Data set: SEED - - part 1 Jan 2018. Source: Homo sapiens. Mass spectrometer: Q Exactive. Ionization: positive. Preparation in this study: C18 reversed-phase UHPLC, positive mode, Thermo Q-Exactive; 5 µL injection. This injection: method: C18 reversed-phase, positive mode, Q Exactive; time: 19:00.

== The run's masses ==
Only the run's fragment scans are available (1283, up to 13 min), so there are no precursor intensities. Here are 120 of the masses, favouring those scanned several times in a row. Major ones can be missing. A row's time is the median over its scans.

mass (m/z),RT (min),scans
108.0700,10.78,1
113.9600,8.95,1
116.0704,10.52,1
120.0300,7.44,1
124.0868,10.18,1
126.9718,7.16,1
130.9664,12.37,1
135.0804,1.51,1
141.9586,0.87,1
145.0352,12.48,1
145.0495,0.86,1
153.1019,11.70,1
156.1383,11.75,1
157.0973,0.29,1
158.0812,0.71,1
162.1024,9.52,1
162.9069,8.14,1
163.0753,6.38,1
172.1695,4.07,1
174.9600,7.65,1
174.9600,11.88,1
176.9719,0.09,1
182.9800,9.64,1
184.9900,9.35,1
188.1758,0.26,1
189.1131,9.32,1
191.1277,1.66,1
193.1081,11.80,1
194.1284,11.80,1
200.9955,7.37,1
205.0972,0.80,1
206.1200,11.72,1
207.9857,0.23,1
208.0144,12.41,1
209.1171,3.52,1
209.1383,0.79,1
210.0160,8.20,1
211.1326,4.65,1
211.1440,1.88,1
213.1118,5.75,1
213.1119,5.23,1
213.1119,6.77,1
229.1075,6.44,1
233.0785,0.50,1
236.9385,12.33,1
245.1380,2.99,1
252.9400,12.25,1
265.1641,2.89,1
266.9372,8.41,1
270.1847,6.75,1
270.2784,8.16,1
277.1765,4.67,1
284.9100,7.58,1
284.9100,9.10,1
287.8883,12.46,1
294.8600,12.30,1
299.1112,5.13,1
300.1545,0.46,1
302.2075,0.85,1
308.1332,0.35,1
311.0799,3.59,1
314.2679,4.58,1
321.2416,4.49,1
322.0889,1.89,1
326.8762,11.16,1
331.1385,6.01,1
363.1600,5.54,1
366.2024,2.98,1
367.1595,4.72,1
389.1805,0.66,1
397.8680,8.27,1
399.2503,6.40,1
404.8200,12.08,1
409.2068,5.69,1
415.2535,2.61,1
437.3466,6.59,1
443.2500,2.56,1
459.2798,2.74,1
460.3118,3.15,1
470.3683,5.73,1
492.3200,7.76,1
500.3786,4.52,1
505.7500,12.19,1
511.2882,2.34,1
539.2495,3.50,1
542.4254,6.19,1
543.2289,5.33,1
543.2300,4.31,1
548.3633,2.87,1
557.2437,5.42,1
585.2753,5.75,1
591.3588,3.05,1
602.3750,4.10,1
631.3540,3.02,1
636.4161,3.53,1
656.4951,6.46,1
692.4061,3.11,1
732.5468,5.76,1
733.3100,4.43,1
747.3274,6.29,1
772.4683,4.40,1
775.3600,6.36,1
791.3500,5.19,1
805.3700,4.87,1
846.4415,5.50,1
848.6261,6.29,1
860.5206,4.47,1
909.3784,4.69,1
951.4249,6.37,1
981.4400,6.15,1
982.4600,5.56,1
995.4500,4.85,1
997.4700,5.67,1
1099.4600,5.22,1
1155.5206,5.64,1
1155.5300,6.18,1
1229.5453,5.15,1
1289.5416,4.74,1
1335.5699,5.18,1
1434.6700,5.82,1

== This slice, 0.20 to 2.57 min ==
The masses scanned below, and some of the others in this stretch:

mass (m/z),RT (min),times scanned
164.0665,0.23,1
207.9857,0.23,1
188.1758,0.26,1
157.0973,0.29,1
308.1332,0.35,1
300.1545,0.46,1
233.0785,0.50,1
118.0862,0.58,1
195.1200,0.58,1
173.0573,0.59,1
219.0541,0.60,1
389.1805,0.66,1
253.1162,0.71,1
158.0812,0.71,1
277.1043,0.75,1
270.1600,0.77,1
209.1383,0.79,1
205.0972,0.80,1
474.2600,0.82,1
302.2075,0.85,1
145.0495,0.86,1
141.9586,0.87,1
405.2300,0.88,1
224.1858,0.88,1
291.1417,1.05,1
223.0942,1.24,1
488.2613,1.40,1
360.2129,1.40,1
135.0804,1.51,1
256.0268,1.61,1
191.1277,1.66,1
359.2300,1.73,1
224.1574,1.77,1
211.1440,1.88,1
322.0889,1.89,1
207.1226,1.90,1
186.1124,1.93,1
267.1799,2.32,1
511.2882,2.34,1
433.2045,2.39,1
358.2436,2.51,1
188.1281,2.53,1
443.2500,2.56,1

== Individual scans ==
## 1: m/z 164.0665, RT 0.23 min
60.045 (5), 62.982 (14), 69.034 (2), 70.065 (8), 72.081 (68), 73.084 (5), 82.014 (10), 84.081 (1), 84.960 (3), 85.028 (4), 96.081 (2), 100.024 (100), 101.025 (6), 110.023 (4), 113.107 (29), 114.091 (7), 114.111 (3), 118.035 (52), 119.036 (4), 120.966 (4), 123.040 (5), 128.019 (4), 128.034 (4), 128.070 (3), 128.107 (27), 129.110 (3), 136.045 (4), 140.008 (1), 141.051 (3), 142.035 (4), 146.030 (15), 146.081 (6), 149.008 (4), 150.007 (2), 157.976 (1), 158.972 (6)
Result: Fragments with one fitting formula: 72.081 C4H10N+. No confident formula. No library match.

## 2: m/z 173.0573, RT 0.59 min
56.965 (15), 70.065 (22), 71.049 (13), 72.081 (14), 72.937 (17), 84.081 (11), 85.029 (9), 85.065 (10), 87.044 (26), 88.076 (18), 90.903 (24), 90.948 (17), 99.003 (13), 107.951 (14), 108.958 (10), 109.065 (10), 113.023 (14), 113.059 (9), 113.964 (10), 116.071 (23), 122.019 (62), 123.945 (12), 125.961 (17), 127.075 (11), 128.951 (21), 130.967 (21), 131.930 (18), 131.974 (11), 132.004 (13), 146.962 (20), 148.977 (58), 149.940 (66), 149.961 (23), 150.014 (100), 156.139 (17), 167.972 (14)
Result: Fragments with one fitting formula: 113.023 C5H5O3+, 109.065 C7H9O+, 87.044 C4H7O2+, 85.065 C5H9O+, 85.029 C4H5O2+, 84.081 C5H10N+, 71.049 C4H7O+, 70.065 C4H8N+. No confident formula. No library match.

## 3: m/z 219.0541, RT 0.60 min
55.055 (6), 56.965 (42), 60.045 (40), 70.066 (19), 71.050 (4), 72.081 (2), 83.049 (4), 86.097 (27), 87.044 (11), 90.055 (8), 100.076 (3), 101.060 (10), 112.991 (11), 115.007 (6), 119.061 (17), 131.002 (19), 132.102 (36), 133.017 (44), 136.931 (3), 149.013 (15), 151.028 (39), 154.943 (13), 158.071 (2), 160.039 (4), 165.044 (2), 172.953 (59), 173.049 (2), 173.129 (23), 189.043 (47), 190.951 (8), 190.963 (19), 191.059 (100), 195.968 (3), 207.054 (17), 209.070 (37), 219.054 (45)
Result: Probably not a sample metabolite as such: calcium adduct ion, CaC7H15O5+. Estimated probability 0.54.

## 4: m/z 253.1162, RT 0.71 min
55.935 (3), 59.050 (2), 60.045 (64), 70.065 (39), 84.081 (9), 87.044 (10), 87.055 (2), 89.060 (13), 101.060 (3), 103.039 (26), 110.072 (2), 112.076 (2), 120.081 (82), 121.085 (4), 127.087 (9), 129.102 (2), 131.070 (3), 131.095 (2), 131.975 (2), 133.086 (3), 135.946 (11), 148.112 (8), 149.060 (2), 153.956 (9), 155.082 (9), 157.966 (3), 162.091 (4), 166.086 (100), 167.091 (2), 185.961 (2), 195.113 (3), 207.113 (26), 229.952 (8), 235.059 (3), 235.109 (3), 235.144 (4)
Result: Fragments with one fitting formula: 155.082 C7H11N2O2+, 148.112 C10H14N+, 127.087 C6H11N2O+, 103.039 C4H7O3+, 89.060 C4H9O2+, 87.044 C4H7O2+, 84.081 C5H10N+, 70.065 C4H8N+, 60.045 C2H6NO+. No confident formula. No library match.

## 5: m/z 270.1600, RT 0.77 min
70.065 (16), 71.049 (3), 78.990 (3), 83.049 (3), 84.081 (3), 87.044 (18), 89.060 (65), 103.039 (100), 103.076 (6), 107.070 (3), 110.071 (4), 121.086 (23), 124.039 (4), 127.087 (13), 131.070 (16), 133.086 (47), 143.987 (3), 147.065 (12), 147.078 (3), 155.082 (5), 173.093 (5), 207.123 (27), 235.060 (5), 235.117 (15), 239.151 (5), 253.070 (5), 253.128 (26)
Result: Fragments with one fitting formula: 103.076 C5H11O2+, 70.065 C4H8N+. No confident formula. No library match.

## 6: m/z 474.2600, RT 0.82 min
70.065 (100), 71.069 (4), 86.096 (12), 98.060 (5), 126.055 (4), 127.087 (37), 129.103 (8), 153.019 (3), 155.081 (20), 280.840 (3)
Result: Fragments with one fitting formula: 155.081 C7H11N2O2+, 129.103 C6H13N2O+, 127.087 C6H11N2O+, 86.096 C5H12N+, 70.065 C4H8N+. Candidate ion formulas, none certain: C25H36N3O6+, score 0.40. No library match.

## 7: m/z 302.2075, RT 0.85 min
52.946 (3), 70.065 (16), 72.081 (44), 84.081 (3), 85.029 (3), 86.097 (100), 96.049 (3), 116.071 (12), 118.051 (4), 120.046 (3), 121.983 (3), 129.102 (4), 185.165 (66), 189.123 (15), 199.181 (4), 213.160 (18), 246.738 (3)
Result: Tentatively Ile-Val-Ala, CCC(C)C(N)C(=O)NC(C(=O)NC(C)C(=O)O)C(C)C or a related isomer (C14H27N3O4, [M+H]+). Estimated probability 0.51.
Structure candidates for C14H27N3O4 [M+H]+, most likely first: Ile-Val-Ala, CCC(C)C(N)C(=O)NC(C(=O)NC(C)C(=O)O)C(C)C (24%); Val-Ile-Ala, CCC(C)C(NC(=O)C(N)C(C)C)C(=O)NC(C)C(=O)O (4%); Leu-Val-Ala, CC(C)CC(N)C(=O)NC(C(=O)NC(C)C(=O)O)C(C)C (3%); other (69%)
Peak assignments: 213.160 C11H21N2O2+ (C3H7NO2 lost); 189.123 C8H17N2O3+; 185.165 C10H21N2O+; 116.071 C5H10NO2+; 86.097 C5H12N+; 72.081 C4H10N+; 70.065 C4H8N+

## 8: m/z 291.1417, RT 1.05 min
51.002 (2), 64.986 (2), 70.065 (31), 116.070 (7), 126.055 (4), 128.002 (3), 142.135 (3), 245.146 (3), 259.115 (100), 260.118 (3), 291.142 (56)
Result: Neutral losses: CH4O to 259.115. Fragments with one fitting formula: 116.070 C5H10NO2+, 70.065 C4H8N+. No confident formula. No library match.

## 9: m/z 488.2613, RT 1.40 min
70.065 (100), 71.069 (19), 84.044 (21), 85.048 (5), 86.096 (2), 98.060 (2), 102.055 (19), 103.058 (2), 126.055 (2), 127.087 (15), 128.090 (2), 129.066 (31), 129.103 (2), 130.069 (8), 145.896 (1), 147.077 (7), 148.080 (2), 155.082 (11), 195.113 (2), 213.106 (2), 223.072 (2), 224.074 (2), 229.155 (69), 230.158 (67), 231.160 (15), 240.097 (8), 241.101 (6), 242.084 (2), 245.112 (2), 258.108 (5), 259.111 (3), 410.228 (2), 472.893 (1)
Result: Fragments with one fitting formula: 155.082 C7H11N2O2+, 147.077 C5H11N2O3+, 129.066 C5H9N2O2+, 127.087 C6H11N2O+, 102.055 C4H8NO2+, 84.044 C4H6NO+, 70.065 C4H8N+. No confident formula. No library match.

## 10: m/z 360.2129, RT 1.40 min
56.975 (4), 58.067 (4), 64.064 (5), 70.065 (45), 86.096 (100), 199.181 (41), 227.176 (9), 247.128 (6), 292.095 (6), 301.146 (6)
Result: Likely formula C16H29N3O6 ([M+H]+, ion C16H30N3O6+). Estimated probability 0.97.
Structure candidates for C16H29N3O6 [M+H]+, most likely first: Ile-Ile-Asp, CCC(C)C(N)C(=O)NC(C(=O)NC(CC(=O)O)C(=O)O)C(C)CC (11%); Ile-Leu-Asp, CCC(C)C(N)C(=O)NC(CC(C)C)C(=O)NC(CC(=O)O)C(=O)O (9%); Leu-Ile-Asp, CCC(C)C(NC(=O)C(N)CC(C)C)C(=O)NC(CC(=O)O)C(=O)O (8%); Leu-Leu-Asp, CC(C)CC(N)C(=O)NC(CC(C)C)C(=O)NC(CC(=O)O)C(=O)O (6%); other (66%)
Peak assignments: 247.128 C10H19N2O5+; 227.176 C12H23N2O2+; 199.181 C11H23N2O+; 86.096 C5H12N+; 70.065 C4H8N+

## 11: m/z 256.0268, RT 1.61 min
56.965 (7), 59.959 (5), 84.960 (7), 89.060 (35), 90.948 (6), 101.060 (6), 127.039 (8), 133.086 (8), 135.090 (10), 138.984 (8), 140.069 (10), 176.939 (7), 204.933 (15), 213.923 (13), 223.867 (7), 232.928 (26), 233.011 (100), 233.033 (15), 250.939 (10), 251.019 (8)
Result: Fragments with one fitting formula: 127.039 C6H7O3+. No confident formula. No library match.

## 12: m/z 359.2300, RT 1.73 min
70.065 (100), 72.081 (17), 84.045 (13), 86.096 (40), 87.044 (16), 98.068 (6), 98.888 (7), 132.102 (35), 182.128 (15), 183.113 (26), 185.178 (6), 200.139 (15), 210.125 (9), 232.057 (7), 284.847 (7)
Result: Fragments with one fitting formula: 132.102 C6H14NO2+, 87.044 C4H7O2+, 86.096 C5H12N+, 84.045 C4H6NO+, 72.081 C4H10N+, 70.065 C4H8N+. No confident formula. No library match.

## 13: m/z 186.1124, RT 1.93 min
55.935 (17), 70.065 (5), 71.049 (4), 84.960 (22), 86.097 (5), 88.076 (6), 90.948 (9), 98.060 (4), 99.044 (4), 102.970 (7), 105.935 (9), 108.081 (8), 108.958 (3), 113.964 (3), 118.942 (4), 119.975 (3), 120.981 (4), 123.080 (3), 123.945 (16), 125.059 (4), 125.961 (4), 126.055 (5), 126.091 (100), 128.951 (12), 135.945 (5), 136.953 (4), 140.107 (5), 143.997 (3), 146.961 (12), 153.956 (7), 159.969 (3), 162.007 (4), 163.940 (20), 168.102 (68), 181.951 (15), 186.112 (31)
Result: Likely formula C9H15NO3 ([M+H]+, ion C9H16NO3+). Estimated probability 0.74.
Peak assignments: 186.112 precursor; 168.102 C9H14NO2+ (H2O lost); 140.107 C8H14NO+ (CH2O2 lost); 126.091 C7H12NO+ (C2H4O2 lost); 126.055 C6H8NO2+ (C3H8O lost); 125.059 C7H9O2+ (C2H7NO lost); 108.081 C7H10N+ (C2H6O3 lost); 98.060 C5H8NO+ (C4H8O2 lost); 88.076 C4H10NO+ (C5H6O2 lost); 86.097 C5H12N+; 70.065 C4H8N+

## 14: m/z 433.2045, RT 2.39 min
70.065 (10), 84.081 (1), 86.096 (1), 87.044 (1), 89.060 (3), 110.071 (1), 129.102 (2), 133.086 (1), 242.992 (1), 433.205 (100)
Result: Fragments with one fitting formula: 133.086 C6H13O3+, 129.102 C6H13N2O+, 110.071 C5H8N3+, 89.060 C4H9O2+, 87.044 C4H7O2+, 86.096 C5H12N+, 84.081 C5H10N+, 70.065 C4H8N+. Candidate ion formulas, none certain: C16H29N6O8+, score 0.16. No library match.

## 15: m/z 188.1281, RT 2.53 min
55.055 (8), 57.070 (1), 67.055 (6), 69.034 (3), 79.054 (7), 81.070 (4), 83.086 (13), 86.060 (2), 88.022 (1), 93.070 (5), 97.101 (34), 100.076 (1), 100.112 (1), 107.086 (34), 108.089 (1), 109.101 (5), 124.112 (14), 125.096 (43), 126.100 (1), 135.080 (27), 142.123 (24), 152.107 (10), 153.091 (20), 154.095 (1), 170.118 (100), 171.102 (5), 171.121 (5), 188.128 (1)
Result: [M+H]+ of C9H17NO3; best candidate, uncertain: 9-amino-9-oxononanoic acid, NC(=O)CCCCCCCC(=O)O. Estimated probability 0.53. Likely class: Fatty Acyls.
Structure candidates for C9H17NO3 [M+H]+, most likely first: 9-amino-9-oxononanoic acid, NC(=O)CCCCCCCC(=O)O (53%); 8-amino-7-oxononanoic acid, CC(N)C(=O)CCCCCC(=O)O (7%); 8-amino-2-methyl-8-oxooctanoic acid, CC(CCCCCC(N)=O)C(=O)O (5%); other (35%)
Peak assignments: 188.128 precursor; 171.102 C9H15O3+ (NH3 lost); 170.118 C9H16NO2+ (H2O lost); 153.091 C9H13O2+ (H2O + NH3 lost); 152.107 C9H14NO+ (2 H2O lost); 142.123 C8H16NO+ (CH2O2 lost); 135.080 C9H11O+ (2 H2O + NH3 lost); 125.096 C8H13O+ (CH5NO2 lost); 124.112 C8H14N+ (CH2O2 + H2O lost); 109.101 C8H13+ (CH5NO3 lost); 107.086 C8H11+; 97.101 C7H13+ (C2H5NO3 lost); 93.070 C7H9+; 83.086 C6H11+; 81.070 C6H9+; 79.054 C6H7+; 67.055 C5H7+; 55.055 C4H7+

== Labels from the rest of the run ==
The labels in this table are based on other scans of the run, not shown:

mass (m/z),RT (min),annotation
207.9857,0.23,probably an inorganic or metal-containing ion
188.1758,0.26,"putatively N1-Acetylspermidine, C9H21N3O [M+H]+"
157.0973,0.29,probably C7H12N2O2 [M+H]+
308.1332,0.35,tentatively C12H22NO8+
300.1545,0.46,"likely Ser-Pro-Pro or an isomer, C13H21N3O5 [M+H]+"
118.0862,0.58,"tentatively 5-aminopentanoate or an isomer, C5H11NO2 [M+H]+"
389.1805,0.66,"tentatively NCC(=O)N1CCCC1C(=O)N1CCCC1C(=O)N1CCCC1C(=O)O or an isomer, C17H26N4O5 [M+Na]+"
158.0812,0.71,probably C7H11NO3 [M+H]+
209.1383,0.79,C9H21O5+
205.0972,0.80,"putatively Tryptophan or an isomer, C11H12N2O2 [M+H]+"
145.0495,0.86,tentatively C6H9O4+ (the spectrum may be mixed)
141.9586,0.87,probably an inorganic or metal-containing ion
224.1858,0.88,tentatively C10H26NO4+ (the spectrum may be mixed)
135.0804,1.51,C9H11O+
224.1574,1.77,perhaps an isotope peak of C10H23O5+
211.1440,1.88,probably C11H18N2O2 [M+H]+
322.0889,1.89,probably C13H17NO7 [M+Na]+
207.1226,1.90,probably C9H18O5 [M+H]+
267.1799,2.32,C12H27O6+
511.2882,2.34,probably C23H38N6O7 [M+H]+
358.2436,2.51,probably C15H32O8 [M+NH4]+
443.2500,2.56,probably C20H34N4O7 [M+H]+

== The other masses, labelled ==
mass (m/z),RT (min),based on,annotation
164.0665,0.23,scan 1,no label
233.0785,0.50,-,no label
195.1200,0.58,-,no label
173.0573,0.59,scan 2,no label
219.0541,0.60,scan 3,probably a calcium adduct ion
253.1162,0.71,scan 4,no label
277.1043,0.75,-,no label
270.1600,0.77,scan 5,no label
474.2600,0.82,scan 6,no label
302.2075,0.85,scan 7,"tentatively Ile-Val-Ala or an isomer, C14H27N3O4 [M+H]+"
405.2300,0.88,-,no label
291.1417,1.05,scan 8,no label
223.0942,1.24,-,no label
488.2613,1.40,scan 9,no label
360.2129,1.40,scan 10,probably C16H29N3O6 [M+H]+
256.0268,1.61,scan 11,no label
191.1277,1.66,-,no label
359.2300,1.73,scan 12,no label
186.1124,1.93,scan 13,probably C9H15NO3 [M+H]+
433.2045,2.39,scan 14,no label
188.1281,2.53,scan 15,"tentatively 9-amino-9-oxononanoic acid, C9H17NO3 [M+H]+"